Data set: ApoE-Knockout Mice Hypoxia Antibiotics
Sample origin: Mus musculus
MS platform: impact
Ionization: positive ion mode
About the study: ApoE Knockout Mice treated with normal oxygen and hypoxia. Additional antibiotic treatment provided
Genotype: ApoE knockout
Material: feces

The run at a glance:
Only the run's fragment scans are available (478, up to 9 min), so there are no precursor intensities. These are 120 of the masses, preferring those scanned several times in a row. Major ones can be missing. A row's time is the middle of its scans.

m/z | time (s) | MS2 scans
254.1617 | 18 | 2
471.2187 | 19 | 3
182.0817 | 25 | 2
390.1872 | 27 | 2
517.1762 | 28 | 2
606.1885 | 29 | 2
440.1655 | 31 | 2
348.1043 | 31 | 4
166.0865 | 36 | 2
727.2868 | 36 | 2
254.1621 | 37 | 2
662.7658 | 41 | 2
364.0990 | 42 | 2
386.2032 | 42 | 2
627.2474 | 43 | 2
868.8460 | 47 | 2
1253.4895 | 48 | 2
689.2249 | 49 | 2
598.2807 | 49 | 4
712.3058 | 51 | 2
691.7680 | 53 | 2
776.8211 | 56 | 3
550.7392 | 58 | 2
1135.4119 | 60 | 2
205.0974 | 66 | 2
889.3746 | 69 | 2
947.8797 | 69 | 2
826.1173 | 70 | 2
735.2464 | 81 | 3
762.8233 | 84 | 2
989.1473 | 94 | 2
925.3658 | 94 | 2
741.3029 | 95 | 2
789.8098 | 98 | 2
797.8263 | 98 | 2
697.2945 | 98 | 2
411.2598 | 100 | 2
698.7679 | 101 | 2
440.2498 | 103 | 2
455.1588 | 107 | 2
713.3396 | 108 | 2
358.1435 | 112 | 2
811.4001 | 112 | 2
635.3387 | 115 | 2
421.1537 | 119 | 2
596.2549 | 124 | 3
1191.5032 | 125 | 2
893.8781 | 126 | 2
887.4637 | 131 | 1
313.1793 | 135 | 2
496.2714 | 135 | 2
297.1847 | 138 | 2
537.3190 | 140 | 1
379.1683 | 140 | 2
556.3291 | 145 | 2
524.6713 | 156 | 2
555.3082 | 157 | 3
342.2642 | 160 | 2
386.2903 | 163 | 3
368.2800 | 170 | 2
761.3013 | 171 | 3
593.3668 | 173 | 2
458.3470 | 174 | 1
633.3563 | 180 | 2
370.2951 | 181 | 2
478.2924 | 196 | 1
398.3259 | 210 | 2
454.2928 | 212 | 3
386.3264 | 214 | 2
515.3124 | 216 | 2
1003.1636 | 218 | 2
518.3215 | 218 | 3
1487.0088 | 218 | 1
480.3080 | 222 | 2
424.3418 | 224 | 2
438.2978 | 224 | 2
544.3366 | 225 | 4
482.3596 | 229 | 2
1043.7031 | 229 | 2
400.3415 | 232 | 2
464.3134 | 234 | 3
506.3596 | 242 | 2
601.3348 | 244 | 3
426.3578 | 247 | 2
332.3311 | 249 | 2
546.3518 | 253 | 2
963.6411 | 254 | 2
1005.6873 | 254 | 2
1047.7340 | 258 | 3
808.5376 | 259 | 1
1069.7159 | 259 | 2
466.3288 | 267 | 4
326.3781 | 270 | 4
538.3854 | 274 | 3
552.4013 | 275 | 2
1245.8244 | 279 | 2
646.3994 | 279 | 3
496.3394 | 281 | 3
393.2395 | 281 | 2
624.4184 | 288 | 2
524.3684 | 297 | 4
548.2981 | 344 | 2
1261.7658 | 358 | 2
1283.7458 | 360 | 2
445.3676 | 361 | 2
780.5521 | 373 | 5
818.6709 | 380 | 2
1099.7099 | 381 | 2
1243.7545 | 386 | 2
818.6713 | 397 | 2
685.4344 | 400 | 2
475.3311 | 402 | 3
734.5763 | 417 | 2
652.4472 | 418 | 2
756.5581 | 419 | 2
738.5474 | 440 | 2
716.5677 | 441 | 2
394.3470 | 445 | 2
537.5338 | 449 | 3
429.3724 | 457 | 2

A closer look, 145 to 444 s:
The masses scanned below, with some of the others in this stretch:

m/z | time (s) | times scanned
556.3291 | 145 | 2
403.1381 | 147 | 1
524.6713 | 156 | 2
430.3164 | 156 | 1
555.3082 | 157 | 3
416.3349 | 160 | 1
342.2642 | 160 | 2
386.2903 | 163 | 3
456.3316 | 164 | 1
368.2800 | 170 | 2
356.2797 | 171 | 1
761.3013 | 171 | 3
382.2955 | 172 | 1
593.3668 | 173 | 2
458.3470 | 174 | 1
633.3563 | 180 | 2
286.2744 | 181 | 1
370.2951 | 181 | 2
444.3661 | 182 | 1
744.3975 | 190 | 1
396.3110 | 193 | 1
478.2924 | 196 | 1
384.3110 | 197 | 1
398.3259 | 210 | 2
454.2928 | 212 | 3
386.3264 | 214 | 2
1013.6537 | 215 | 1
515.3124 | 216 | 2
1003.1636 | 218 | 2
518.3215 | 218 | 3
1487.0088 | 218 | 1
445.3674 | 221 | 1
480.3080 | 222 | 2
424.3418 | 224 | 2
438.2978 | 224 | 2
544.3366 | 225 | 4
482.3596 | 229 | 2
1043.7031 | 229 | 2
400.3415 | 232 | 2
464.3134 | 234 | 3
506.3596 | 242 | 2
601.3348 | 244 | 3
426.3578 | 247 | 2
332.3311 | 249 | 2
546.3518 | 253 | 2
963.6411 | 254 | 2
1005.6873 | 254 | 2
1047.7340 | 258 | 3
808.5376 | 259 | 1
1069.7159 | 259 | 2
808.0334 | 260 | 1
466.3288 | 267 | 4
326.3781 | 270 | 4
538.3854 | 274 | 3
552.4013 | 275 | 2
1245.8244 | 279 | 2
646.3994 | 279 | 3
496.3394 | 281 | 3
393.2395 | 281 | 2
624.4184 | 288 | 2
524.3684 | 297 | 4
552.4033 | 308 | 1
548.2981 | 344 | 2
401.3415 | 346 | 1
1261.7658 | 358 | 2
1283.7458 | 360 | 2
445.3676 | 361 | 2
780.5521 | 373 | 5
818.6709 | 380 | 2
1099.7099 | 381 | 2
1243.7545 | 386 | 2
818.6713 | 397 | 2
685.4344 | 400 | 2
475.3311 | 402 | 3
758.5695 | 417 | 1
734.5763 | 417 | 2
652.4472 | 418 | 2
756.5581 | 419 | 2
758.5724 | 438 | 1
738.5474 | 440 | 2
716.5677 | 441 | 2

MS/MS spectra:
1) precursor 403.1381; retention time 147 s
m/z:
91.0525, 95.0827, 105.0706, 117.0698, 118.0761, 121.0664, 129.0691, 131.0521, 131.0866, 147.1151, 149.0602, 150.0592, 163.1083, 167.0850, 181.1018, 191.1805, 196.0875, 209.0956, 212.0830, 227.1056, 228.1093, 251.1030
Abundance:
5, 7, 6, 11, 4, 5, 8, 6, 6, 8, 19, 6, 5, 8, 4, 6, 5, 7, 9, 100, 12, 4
Ion C21H23O8+, likely [M+H]+ of C21H22O8; structure open.
Structure candidates for C21H22O8 [M+H]+, most likely first:
- 15% COc1cc(C=Cc2ccccc2)cc(OC2OC(C(=O)O)C(O)C(O)C2O)c1 (in silico)
- 85% other
Peak formulas, by exact mass:
- 105.0706: C8H9+
- 117.0698: C9H9+
- 129.0691: C10H9+
- 149.0602: C9H9O2+
- 167.0850: C13H11+
- 181.1018: C14H13+
- 209.0956: C15H13O+
- 227.1056: C15H15O2+

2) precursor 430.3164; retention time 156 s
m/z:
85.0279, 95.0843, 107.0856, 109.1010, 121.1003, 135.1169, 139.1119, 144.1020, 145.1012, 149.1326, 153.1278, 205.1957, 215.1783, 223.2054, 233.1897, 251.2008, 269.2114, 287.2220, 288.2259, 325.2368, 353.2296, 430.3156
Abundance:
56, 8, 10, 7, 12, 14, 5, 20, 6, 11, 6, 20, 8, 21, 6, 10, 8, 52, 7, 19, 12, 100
Level 3: CAR 16:1;O2 | C23H43NO6 | [M+H]+.
Peak formulas, by exact mass:
- 85.0279: C4H5O2+
- 107.0856: C8H11+
- 109.1010: C8H13+
- 121.1003: C9H13+
- 135.1169: C10H15+
- 139.1119: C9H15O+
- 144.1020: C7H14NO2+
- 145.1012: C11H13+
- 149.1326: C11H17+
- 153.1278: C10H17O+
- 205.1957: C15H25+
- 215.1783: C16H23+
- 223.2054: C15H27O+
- 233.1897: C16H25O+
- 251.2008: C16H27O2+
- 269.2114: C16H29O3+
- 287.2220: C16H31O4+
- 325.2368: C19H33O4+
- 430.3156: precursor

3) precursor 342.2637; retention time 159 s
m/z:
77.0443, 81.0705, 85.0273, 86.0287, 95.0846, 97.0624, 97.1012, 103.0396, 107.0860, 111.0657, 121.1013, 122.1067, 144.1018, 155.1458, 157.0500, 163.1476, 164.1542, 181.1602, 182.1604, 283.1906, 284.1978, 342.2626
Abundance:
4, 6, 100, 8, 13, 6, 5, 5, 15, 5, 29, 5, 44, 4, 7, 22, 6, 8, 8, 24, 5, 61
acylcarnitine; CAR 12:1; C19H35NO4; [M+H]+. Double-bond position and branching are not determined.
Peak formulas, by exact mass:
- 81.0705: C6H9+
- 85.0273: C4H5O2+
- 95.0846: C7H11+
- 97.1012: C7H13+
- 103.0396: C4H7O3+
- 107.0860: C8H11+
- 121.1013: C9H13+
- 144.1018: C7H14NO2+
- 157.0500: C7H9O4+
- 163.1476: C12H19+
- 283.1906: C16H27O4+ loss of C3H9N
- 342.2626: precursor

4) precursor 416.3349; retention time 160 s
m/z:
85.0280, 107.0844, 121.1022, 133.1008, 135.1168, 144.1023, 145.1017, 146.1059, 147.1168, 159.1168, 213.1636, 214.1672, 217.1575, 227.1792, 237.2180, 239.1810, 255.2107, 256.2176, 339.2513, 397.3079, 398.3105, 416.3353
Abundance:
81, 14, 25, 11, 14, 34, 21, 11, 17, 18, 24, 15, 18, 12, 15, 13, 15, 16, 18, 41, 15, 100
Fragments are those of a acylcarnitine. Mass fits CAR 16:0;O, C23H45NO5, as [M+H]+. The places of the oxygens and of any double bond are not determined.
Peak formulas, by exact mass:
- 85.0280: C4H5O2+
- 133.1008: C10H13+
- 135.1168: C10H15+
- 144.1023: C7H14NO2+
- 145.1017: C11H13+
- 147.1168: C11H15+
- 159.1168: C12H15+
- 213.1636: C16H21+
- 217.1575: C15H21O+
- 227.1792: C17H23+
- 339.2513: C20H35O4+
- 416.3353: precursor

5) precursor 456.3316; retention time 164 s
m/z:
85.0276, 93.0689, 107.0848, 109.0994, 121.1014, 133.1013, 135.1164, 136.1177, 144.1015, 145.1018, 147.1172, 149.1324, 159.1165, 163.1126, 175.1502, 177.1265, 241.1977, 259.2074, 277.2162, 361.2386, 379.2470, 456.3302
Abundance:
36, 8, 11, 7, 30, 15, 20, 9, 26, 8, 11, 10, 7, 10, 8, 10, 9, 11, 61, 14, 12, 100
[M+H]+ of CAR 18:2;O2, C25H45NO6 (rule-based lipid annotation). The places of the oxygens and of any double bond are not determined.
Peak formulas, by exact mass:
- 85.0276: C4H5O2+
- 93.0689: C7H9+
- 107.0848: C8H11+
- 121.1014: C9H13+
- 133.1013: C10H13+
- 135.1164: C10H15+
- 144.1015: C7H14NO2+
- 145.1018: C11H13+
- 147.1172: C11H15+
- 149.1324: C11H17+
- 159.1165: C12H15+
- 177.1265: C12H17O+
- 277.2162: C18H29O2+
- 361.2386: C22H33O4+
- 379.2470: C22H35O5+
- 456.3302: precursor

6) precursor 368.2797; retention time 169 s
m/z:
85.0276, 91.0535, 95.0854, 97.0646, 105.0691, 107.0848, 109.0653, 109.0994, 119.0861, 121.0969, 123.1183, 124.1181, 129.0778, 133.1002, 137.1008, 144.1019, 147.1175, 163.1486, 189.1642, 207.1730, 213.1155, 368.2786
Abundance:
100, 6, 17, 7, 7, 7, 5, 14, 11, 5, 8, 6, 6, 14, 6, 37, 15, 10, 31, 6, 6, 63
Fragments are those of a acylcarnitine. Mass fits CAR 14:2, C21H37NO4, as [M+H]+. Double-bond position and branching are not determined.
Peak formulas, by exact mass:
- 85.0276: C4H5O2+
- 91.0535: C7H7+
- 95.0854: C7H11+
- 97.0646: C6H9O+
- 105.0691: C8H9+
- 107.0848: C8H11+
- 109.0653: C7H9O+
- 119.0861: C9H11+
- 133.1002: C10H13+
- 144.1019: C7H14NO2+
- 147.1175: C11H15+
- 163.1486: C12H19+
- 189.1642: C14H21+
- 207.1730: C14H23O+
- 368.2786: precursor

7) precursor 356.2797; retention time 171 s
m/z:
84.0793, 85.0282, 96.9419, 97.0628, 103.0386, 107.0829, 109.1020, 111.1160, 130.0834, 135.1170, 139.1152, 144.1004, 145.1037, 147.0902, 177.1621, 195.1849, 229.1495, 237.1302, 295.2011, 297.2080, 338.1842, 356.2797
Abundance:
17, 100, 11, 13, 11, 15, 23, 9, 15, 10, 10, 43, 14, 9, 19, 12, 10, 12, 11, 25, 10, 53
CAR 13:1, C20H37NO4, [M+H]+; acylcarnitine by its class-specific fragments. Double-bond position and branching are not determined.
Peak formulas, by exact mass:
- 85.0282: C4H5O2+
- 103.0386: C4H7O3+
- 111.1160: C8H15+
- 135.1170: C10H15+
- 356.2797: precursor

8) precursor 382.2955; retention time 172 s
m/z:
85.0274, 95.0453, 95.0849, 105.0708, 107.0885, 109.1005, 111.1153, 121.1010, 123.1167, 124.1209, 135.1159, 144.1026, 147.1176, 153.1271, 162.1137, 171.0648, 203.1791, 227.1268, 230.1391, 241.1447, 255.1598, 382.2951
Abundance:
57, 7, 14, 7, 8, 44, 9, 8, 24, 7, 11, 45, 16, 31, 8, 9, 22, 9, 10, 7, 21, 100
Fragments are those of a acylcarnitine. Mass fits CAR 15:2, C22H39NO4, as [M+H]+. The chain is known only by its carbons and double bonds.
Peak formulas, by exact mass:
- 85.0274: C4H5O2+
- 95.0849: C7H11+
- 109.1005: C8H13+
- 121.1010: C9H13+
- 123.1167: C9H15+
- 135.1159: C10H15+
- 144.1026: C7H14NO2+
- 147.1176: C11H15+
- 153.1271: C10H17O+
- 171.0648: C8H11O4+
- 203.1791: C15H23+
- 227.1268: C12H19O4+
- 230.1391: C11H20NO4+
- 255.1598: C14H23O4+
- 382.2951: precursor

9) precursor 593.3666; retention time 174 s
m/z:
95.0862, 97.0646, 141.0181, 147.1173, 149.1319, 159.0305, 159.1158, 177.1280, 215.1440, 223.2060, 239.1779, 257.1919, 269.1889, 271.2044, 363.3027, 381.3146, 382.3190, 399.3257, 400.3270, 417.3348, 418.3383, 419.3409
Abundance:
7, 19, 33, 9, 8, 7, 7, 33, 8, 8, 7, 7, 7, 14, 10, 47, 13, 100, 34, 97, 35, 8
Ion C33H53O9+, likely [M+H]+ of C33H52O9; structure open. Class: Steroids and steroid derivatives.
Peak formulas, by exact mass:
- 95.0862: C7H11+
- 97.0646: C6H9O+
- 141.0181: C6H5O4+
- 147.1173: C11H15+
- 149.1319: C11H17+
- 159.1158: C12H15+
- 177.1280: C12H17O+
- 223.2060: C15H27O+
- 239.1779: C18H23+
- 269.1889: C19H25O+
- 271.2044: C19H27O+
- 363.3027: C27H39+
- 381.3146: C27H41O+
- 399.3257: C27H43O2+
- 417.3348: C27H45O3+

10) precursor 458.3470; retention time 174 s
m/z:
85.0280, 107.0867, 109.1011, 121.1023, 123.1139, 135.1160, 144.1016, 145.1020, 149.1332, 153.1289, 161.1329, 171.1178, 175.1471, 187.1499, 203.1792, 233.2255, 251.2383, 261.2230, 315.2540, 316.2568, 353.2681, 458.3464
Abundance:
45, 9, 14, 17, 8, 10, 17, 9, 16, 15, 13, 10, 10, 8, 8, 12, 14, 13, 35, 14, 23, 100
Fragments are those of a acylcarnitine. Mass fits CAR 18:1;O2, C25H47NO6, as [M+H]+.
Peak formulas, by exact mass:
- 85.0280: C4H5O2+
- 109.1011: C8H13+
- 135.1160: C10H15+
- 144.1016: C7H14NO2+
- 149.1332: C11H17+
- 161.1329: C12H17+
- 175.1471: C13H19+
- 203.1792: C15H23+
- 233.2255: C17H29+
- 315.2540: C18H35O4+
- 353.2681: C21H37O4+
- 458.3464: precursor

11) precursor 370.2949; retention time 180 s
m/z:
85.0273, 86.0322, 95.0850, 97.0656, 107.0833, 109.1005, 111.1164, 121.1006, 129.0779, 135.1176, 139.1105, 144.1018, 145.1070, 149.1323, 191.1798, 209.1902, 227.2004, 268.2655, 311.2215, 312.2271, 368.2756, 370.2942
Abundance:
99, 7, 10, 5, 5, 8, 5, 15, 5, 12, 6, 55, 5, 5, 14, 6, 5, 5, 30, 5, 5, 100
[M+H]+ of CAR 14:1, C21H39NO4 (rule-based lipid annotation).
Peak formulas, by exact mass:
- 85.0273: C4H5O2+
- 95.0850: C7H11+
- 97.0656: C6H9O+
- 109.1005: C8H13+
- 111.1164: C8H15+
- 121.1006: C9H13+
- 135.1176: C10H15+
- 139.1105: C9H15O+
- 144.1018: C7H14NO2+
- 149.1323: C11H17+
- 191.1798: C14H23+
- 209.1902: C14H25O+
- 227.2004: C14H27O2+
- 311.2215: C18H31O4+ loss of C3H9N
- 370.2942: precursor

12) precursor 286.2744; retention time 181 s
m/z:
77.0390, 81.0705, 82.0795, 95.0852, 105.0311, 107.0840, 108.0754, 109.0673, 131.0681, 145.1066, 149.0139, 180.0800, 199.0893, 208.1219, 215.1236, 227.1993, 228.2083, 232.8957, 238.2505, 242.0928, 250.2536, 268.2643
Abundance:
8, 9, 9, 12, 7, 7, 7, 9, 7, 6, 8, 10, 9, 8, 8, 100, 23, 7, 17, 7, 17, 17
Composition C17H36NO2+; not identified further.
Peak formulas, by exact mass:
- 77.0390: C6H5+
- 81.0705: C6H9+
- 95.0852: C7H11+
- 227.1993: C14H27O2+ loss of C3H9N
- 250.2536: C17H32N+ loss of 2 H2O
- 268.2643: C17H34NO+ loss of H2O

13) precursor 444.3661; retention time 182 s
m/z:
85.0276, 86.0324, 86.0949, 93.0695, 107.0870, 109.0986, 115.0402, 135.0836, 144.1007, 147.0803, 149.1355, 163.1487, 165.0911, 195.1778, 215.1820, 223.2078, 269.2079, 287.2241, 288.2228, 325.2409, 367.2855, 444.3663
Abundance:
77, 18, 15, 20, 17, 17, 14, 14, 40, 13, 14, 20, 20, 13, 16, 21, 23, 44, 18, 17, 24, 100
acylcarnitine; CAR 18:0;O; C25H49NO5; [M+H]+. Only the carbons, unsaturation and extra oxygens of the chain are known.
Peak formulas, by exact mass:
- 85.0276: C4H5O2+
- 93.0695: C7H9+
- 144.1007: C7H14NO2+
- 147.0803: C10H11O+
- 163.1487: C12H19+
- 165.0911: C10H13O2+
- 367.2855: C22H39O4+
- 444.3663: precursor

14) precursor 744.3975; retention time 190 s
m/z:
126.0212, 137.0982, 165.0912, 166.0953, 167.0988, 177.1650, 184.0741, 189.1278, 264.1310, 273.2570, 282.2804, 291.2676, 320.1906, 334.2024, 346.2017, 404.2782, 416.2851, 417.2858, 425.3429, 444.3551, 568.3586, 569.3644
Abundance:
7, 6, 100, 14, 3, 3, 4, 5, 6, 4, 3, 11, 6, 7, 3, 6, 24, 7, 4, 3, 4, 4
Composition C37H62NO12S+; not identified further.
Peak formulas, by exact mass:
- 126.0212: C2H8NO3S+
- 165.0912: C10H13O2+
- 189.1278: C13H17O+
- 291.2676: C20H35O+
- 404.2782: C24H38NO4+

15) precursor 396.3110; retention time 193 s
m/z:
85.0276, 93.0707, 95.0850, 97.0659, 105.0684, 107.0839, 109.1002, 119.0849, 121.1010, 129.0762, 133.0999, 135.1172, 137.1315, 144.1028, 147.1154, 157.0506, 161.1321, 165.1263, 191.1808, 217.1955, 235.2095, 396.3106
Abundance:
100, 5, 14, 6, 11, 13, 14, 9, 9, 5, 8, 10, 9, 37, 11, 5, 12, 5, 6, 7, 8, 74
Lipid: CAR 16:2 (C23H41NO4, [M+H]+).
Peak formulas, by exact mass:
- 85.0276: C4H5O2+
- 93.0707: C7H9+
- 95.0850: C7H11+
- 109.1002: C8H13+
- 119.0849: C9H11+
- 121.1010: C9H13+
- 135.1172: C10H15+
- 137.1315: C10H17+
- 161.1321: C12H17+
- 165.1263: C11H17O+
- 217.1955: C16H25+
- 396.3106: precursor

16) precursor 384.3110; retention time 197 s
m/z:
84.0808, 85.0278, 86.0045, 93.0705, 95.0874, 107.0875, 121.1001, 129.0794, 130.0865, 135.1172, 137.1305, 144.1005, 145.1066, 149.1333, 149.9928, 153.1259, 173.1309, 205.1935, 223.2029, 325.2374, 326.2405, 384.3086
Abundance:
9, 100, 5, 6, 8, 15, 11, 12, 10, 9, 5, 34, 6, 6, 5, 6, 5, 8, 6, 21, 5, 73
Fragments are those of a acylcarnitine. Mass fits CAR 15:1, C22H41NO4, as [M+H]+. The chain is known only by its carbons and double bonds.
Peak formulas, by exact mass:
- 84.0808: C5H10N+
- 85.0278: C4H5O2+
- 93.0705: C7H9+
- 121.1001: C9H13+
- 130.0865: C6H12NO2+
- 135.1172: C10H15+
- 325.2374: C19H33O4+ loss of C3H9N
- 384.3086: precursor

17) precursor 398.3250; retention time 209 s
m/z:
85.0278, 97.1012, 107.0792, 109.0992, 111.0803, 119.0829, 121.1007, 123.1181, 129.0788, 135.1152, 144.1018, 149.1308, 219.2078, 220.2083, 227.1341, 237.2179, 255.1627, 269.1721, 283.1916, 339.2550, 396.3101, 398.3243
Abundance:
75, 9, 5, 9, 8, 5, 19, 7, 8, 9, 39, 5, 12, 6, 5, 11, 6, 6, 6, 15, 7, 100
Level 3: CAR 16:1 | C23H43NO4 | [M+H]+. Double-bond position and branching are not determined.
Peak formulas, by exact mass:
- 85.0278: C4H5O2+
- 97.1012: C7H13+
- 111.0803: C7H11O+
- 121.1007: C9H13+
- 144.1018: C7H14NO2+
- 283.1916: C16H27O4+
- 398.3243: precursor

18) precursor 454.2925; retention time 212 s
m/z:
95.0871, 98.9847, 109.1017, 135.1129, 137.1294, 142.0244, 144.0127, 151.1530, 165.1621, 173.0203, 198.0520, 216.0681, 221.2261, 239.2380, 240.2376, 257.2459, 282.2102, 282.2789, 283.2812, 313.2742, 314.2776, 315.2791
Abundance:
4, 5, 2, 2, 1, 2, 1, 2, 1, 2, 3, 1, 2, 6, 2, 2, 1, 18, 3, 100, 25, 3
Level 3: LPE 16:0 | C21H44NO7P | [M+H]+. Branching and the place of the chain on the backbone are not determined.
Peak formulas, by exact mass:
- 98.9847: H4O4P+
- 282.2789: C18H36NO+
- 313.2742: C19H37O3+

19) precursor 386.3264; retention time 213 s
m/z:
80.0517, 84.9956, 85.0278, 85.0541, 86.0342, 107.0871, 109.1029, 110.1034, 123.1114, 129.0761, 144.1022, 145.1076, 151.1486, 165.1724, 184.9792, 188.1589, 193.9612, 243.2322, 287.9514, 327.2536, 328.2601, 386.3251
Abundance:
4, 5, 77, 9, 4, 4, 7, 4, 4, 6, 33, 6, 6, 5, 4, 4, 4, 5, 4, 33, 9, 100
CAR 15:0, C22H43NO4, [M+H]+; acylcarnitine by its class-specific fragments.
Peak formulas, by exact mass:
- 85.0278: C4H5O2+
- 144.1022: C7H14NO2+
- 151.1486: C11H19+
- 243.2322: C15H31O2+
- 327.2536: C19H35O4+ loss of C3H9N
- 386.3251: precursor

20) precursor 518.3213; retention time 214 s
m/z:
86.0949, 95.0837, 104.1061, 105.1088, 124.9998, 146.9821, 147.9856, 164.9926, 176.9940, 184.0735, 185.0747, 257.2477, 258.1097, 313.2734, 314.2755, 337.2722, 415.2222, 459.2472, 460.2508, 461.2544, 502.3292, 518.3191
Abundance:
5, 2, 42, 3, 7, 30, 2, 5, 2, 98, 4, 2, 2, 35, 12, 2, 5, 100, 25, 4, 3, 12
C24H50NO7P, [M+Na]+: LPC 16:0 or an isomer (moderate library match). Branching and the place of the chain on the backbone are not determined.
Peak formulas, by exact mass:
- 104.1061: C5H14NO+
- 146.9821: C2H5NaO4P+
- 313.2734: C19H37O3+
- 415.2222: C19H37NaO6P+
- 459.2472: C21H41NaO7P+ loss of C3H9N
- 518.3191: precursor

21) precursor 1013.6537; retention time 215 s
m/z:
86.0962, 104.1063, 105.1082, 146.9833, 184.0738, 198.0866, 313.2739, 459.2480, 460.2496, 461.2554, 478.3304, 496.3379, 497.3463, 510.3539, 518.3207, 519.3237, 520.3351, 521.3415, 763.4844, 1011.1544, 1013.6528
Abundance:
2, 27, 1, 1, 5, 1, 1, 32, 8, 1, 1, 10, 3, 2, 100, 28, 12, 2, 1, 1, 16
Comes out with scan 20, and together they fit one molecule, C24H50NO7P, as [M+Na]+ there and [2M+Na]+ here. The ion is then C48H100N2NaO14P2+.
Peak formulas, by exact mass:
- 104.1063: C5H14NO+
- 1013.6528: precursor

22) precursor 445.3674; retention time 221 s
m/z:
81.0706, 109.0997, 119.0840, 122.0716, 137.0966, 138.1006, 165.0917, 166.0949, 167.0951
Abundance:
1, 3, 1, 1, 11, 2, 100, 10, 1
Ion C29H49O3+, likely [M+H]+ of C29H48O3; structure open. Class: Prenol lipids.
Structure candidates for C29H48O3 [M+H]+, most likely first:
- 9% Cc1c(C)c2c(c(C)c1O)CCC(C)(CCCC(C)CCCC(C)CCCC(C)C=O)O2 (in silico)
- 4% Cc1c(C)c2c(c(C)c1O)CCC(C)(CCCC(C)CCCC(C)CCCC1(C)CO1)O2 (in silico)
- 3% Cc1c(C)c2c(c(C)c1O)CC(=O)C(C)(CCCC(C)CCCC(C)CCCC(C)C)O2
- 84% other
Peak formulas, by exact mass:
- 137.0966: C9H13O+
- 165.0917: C10H13O2+

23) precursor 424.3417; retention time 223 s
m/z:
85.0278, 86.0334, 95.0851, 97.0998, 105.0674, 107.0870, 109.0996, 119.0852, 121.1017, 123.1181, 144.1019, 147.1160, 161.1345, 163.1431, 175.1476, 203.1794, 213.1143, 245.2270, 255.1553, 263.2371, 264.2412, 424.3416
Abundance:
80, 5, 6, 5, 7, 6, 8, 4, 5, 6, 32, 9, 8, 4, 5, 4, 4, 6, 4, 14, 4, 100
[M]+ of CAR 18:2, C25H46NO4.
Peak formulas, by exact mass:
- 85.0278: C4H5O2+
- 95.0851: C7H11+
- 119.0852: C9H11+
- 121.1017: C9H13+
- 144.1019: C7H14NO2+
- 147.1160: C11H15+
- 175.1476: C13H19+
- 203.1794: C15H23+
- 245.2270: C18H29+
- 263.2371: C18H31O+
- 424.3416: precursor

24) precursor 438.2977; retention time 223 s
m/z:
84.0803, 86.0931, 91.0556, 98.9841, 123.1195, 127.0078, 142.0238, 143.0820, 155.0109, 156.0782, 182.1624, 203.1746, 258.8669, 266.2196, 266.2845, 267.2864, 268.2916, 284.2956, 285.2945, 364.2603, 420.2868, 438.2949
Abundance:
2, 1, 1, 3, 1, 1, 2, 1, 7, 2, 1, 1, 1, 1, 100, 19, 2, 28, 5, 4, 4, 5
C21H44NO6P, [M+H]+: LPE O-16:1 or an isomer (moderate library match). The chain is known only by its carbons and double bonds.
Peak formulas, by exact mass:
- 84.0803: C5H10N+
- 98.9841: H4O4P+
- 155.0109: C3H8O5P+
- 266.2845: C18H36N+
- 284.2956: C18H38NO+
- 364.2603: C18H39NO4P+ loss of C3H6O2
- 420.2868: C21H43NO5P+ loss of H2O
- 438.2949: precursor

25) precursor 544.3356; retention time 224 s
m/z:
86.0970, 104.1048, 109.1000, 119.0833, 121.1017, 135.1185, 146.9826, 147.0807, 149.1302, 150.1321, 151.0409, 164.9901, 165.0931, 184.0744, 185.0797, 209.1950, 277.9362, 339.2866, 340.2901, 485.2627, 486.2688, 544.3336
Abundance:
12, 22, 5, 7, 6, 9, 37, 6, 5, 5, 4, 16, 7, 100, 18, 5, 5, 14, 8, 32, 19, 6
Composition C26H52NNaO7P+; not identified further. Class: Glycerophospholipids.
Peak formulas, by exact mass:
- 86.0970: C5H12N+
- 121.1017: C9H13+
- 147.0807: C10H11O+
- 339.2866: C19H40NaO3+
- 485.2627: C23H43NaO7P+ loss of C3H9N
- 544.3336: precursor

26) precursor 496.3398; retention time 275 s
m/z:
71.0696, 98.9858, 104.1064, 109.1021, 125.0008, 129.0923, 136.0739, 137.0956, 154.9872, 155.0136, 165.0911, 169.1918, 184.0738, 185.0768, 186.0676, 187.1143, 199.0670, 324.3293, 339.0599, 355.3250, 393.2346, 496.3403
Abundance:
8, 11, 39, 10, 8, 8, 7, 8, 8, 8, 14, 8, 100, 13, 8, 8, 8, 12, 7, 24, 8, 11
Composition C24H51NO7P+; not identified further. Class: Glycerophospholipids.
Peak formulas, by exact mass:
- 104.1064: C5H14NO+
- 137.0956: C9H13O+
- 165.0911: C10H13O2+
- 184.0738: C5H15NO4P+
- 496.3403: precursor

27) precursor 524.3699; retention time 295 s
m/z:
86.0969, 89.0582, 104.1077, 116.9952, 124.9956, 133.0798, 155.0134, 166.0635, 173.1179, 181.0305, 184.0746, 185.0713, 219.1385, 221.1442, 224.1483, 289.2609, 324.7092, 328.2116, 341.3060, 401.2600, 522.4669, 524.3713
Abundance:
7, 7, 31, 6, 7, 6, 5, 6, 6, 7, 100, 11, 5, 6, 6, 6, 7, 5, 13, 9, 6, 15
Fragments are those of a lysophosphatidylcholine. Mass fits LPC 18:0, C26H54NO7P, as [M+H]+.
Peak formulas, by exact mass:
- 86.0969: C5H12N+
- 104.1077: C5H14NO+
- 166.0635: C5H13NO3P+
- 173.1179: C9H17O3+
- 219.1385: C14H19O2+
- 341.3060: C21H41O3+
- 524.3713: precursor

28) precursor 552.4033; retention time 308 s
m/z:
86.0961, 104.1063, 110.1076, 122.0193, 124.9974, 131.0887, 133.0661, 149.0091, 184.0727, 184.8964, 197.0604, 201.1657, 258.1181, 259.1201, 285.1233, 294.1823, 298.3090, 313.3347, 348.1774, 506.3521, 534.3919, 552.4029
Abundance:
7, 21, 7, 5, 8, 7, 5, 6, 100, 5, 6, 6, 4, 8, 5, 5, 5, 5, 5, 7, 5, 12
Fragments are those of a lysophosphatidylcholine. Mass fits LPC 20:0, C28H58NO7P, as [M+H]+. The spectrum gives chain length, not branching or attachment site.
Peak formulas, by exact mass:
- 86.0961: C5H12N+
- 104.1063: C5H14NO+
- 184.0727: C5H15NO4P+
- 285.1233: C14H22O4P+
- 294.1823: C13H29NO4P+
- 298.3090: C19H40NO+
- 534.3919: C28H57NO6P+ loss of H2O
- 552.4029: precursor

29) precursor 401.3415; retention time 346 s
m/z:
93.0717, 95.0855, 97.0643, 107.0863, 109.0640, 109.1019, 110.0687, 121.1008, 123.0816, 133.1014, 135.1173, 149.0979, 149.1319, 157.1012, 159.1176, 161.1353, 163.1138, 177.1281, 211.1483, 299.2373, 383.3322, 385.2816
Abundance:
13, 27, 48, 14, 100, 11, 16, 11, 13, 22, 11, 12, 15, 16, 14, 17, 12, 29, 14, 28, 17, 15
Composition C27H45O2+; not identified further. Class: Steroids and steroid derivatives.
Peak formulas, by exact mass:
- 95.0855: C7H11+
- 97.0643: C6H9O+
- 107.0863: C8H11+
- 109.0640: C7H9O+
- 109.1019: C8H13+
- 121.1008: C9H13+
- 133.1014: C10H13+
- 135.1173: C10H15+
- 149.1319: C11H17+
- 157.1012: C12H13+
- 159.1176: C12H15+
- 177.1281: C12H17O+
- 211.1483: C16H19+
- 299.2373: C21H31O+
- 383.3322: C27H43O+ loss of H2O

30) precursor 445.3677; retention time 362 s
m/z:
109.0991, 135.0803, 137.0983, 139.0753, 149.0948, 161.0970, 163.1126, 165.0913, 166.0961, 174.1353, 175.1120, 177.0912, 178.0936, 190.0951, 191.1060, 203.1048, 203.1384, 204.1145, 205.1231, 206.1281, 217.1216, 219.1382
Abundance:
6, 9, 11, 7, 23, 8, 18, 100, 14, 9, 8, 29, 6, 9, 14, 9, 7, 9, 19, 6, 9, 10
Composition C29H49O3+; not identified further. Class: Prenol lipids.
Peak formulas, by exact mass:
- 135.0803: C9H11O+
- 139.0753: C8H11O2+
- 165.0913: C10H13O2+
- 175.1120: C12H15O+
- 177.0912: C11H13O2+
- 191.1060: C12H15O2+
- 205.1231: C13H17O2+
- 217.1216: C14H17O2+
- 219.1382: C14H19O2+

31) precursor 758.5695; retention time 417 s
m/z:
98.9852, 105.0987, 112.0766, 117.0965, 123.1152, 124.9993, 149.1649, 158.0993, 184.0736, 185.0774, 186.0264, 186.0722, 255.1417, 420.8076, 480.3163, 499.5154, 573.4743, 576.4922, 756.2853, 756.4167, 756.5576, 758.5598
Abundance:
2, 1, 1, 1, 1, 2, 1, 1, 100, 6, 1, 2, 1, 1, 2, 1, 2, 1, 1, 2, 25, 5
Level 3: PC 34:2 | C42H80NO8P | [M+H]+.
Peak formulas, by exact mass:
- 184.0736: C5H15NO4P+
- 758.5598: precursor

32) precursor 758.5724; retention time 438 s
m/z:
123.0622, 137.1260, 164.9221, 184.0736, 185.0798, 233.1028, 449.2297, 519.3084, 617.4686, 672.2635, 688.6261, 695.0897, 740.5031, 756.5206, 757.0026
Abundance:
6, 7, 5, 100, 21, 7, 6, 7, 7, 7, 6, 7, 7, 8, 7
Lipid: PC 34:2 (C42H80NO8P, [M+H]+).
Peak formulas, by exact mass:
- 184.0736: C5H15NO4P+
- 449.2297: C21H38O8P+
- 519.3084: C26H48O8P+

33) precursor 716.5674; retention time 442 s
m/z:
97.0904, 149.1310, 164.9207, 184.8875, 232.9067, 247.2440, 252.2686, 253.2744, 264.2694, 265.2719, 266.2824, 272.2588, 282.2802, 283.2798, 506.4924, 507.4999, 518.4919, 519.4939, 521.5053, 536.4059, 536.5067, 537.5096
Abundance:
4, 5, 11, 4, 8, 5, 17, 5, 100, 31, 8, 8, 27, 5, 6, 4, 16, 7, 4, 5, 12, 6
Ion C40H78NO9+, likely [M+H]+ of C40H77NO9; structure open.
Peak formulas, by exact mass:
- 252.2686: C17H34N+
- 264.2694: C18H34N+
- 266.2824: C18H36N+
- 272.2588: C16H34NO2+
- 282.2802: C18H36NO+
- 506.4924: C33H64NO2+
- 518.4919: C34H64NO2+
- 521.5053: C38H65+

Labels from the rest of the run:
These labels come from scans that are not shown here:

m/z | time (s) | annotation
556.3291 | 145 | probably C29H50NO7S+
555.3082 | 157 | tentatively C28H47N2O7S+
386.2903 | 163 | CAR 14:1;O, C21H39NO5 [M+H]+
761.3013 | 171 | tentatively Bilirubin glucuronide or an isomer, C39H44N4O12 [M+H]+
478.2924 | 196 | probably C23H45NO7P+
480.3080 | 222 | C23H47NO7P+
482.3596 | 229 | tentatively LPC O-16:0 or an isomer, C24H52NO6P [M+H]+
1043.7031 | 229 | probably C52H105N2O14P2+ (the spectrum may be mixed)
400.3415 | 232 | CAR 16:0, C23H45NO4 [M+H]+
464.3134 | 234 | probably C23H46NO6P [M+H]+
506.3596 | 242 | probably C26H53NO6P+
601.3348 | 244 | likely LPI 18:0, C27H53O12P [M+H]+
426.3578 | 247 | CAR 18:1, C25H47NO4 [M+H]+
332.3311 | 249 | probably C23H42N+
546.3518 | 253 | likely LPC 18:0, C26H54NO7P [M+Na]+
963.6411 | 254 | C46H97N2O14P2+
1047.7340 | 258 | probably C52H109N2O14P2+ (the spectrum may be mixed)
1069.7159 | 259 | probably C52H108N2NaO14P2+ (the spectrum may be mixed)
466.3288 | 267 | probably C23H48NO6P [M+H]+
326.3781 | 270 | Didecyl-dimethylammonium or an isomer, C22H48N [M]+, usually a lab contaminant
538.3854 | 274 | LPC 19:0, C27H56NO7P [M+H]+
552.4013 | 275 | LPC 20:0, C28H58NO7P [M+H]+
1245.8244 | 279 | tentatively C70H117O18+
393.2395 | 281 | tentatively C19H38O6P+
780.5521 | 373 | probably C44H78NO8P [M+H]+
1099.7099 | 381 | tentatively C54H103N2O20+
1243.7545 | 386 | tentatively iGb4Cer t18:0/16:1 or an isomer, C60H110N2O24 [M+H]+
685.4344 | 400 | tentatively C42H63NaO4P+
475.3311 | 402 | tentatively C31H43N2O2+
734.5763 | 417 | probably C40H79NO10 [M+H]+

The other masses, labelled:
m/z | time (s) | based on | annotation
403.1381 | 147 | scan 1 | probably C21H22O8 [M+H]+
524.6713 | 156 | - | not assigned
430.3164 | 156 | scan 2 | CAR 16:1;O2, C23H43NO6 [M+H]+
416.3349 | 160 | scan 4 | CAR 16:0;O, C23H45NO5 [M+H]+
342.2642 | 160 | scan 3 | CAR 12:1, C19H35NO4 [M+H]+
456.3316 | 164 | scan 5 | CAR 18:2;O2, C25H45NO6 [M+H]+
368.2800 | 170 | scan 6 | CAR 14:2, C21H37NO4 [M+H]+
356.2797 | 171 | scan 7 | CAR 13:1, C20H37NO4 [M+H]+
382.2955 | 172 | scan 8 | CAR 15:2, C22H39NO4 [M+H]+
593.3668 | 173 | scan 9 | probably C33H52O9 [M+H]+
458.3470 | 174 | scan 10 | CAR 18:1;O2, C25H47NO6 [M+H]+
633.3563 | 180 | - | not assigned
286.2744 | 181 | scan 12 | C17H36NO2+
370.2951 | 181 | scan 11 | CAR 14:1, C21H39NO4 [M+H]+
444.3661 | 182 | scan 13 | CAR 18:0;O, C25H49NO5 [M+H]+
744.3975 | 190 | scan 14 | C37H62NO12S+
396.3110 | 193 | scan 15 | CAR 16:2, C23H41NO4 [M+H]+
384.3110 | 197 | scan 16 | CAR 15:1, C22H41NO4 [M+H]+
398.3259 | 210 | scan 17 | CAR 16:1, C23H43NO4 [M+H]+
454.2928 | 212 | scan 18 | LPE 16:0, C21H44NO7P [M+H]+
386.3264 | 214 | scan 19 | CAR 15:0, C22H43NO4 [M+H]+
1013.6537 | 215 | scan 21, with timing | probably [2M+Na]+ of the molecule that gives 518.3215 (tentatively LPC 16:0 or an isomer)
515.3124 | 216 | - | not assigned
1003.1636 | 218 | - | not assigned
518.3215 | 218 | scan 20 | tentatively LPC 16:0 or an isomer, C24H50NO7P [M+Na]+
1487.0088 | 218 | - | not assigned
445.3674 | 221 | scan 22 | probably C29H48O3 [M+H]+
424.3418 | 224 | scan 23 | CAR 18:2, C25H46NO4 [M]+
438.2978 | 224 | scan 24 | tentatively LPE O-16:1 or an isomer, C21H44NO6P [M+H]+
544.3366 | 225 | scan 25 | C26H52NNaO7P+
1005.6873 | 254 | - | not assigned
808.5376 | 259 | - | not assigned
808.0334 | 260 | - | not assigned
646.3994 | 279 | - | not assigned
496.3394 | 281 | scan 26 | C24H51NO7P+
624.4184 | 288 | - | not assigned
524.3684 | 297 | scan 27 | LPC 18:0, C26H54NO7P [M+H]+
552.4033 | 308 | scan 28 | LPC 20:0, C28H58NO7P [M+H]+
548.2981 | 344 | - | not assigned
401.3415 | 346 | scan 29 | C27H45O2+
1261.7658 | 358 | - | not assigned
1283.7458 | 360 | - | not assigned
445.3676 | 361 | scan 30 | C29H49O3+
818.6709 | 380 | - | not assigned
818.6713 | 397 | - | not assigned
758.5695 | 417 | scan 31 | PC 34:2, C42H80NO8P [M+H]+
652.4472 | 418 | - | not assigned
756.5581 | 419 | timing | probably [M+Na]+ of the molecule that gives 734.5763 (C40H79NO10)
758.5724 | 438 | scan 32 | PC 34:2, C42H80NO8P [M+H]+
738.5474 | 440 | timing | probably [M+Na]+ of the molecule that gives 716.5677 (C40H77NO9)
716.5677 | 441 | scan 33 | probably C40H77NO9 [M+H]+

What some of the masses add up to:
- At 218 s, 2 masses probably come from one molecule, tentatively LPC 16:0 or an isomer (C24H50NO7P): 518.3215 [M+Na]+ and 1013.6537 [2M+Na]+.
- At 417 s, 2 masses probably come from one molecule, C40H79NO10: 734.5763 [M+H]+ and 756.5581 [M+Na]+.
- At 441 s, 2 masses probably come from one molecule, C40H77NO9: 716.5677 [M+H]+ and 738.5474 [M+Na]+.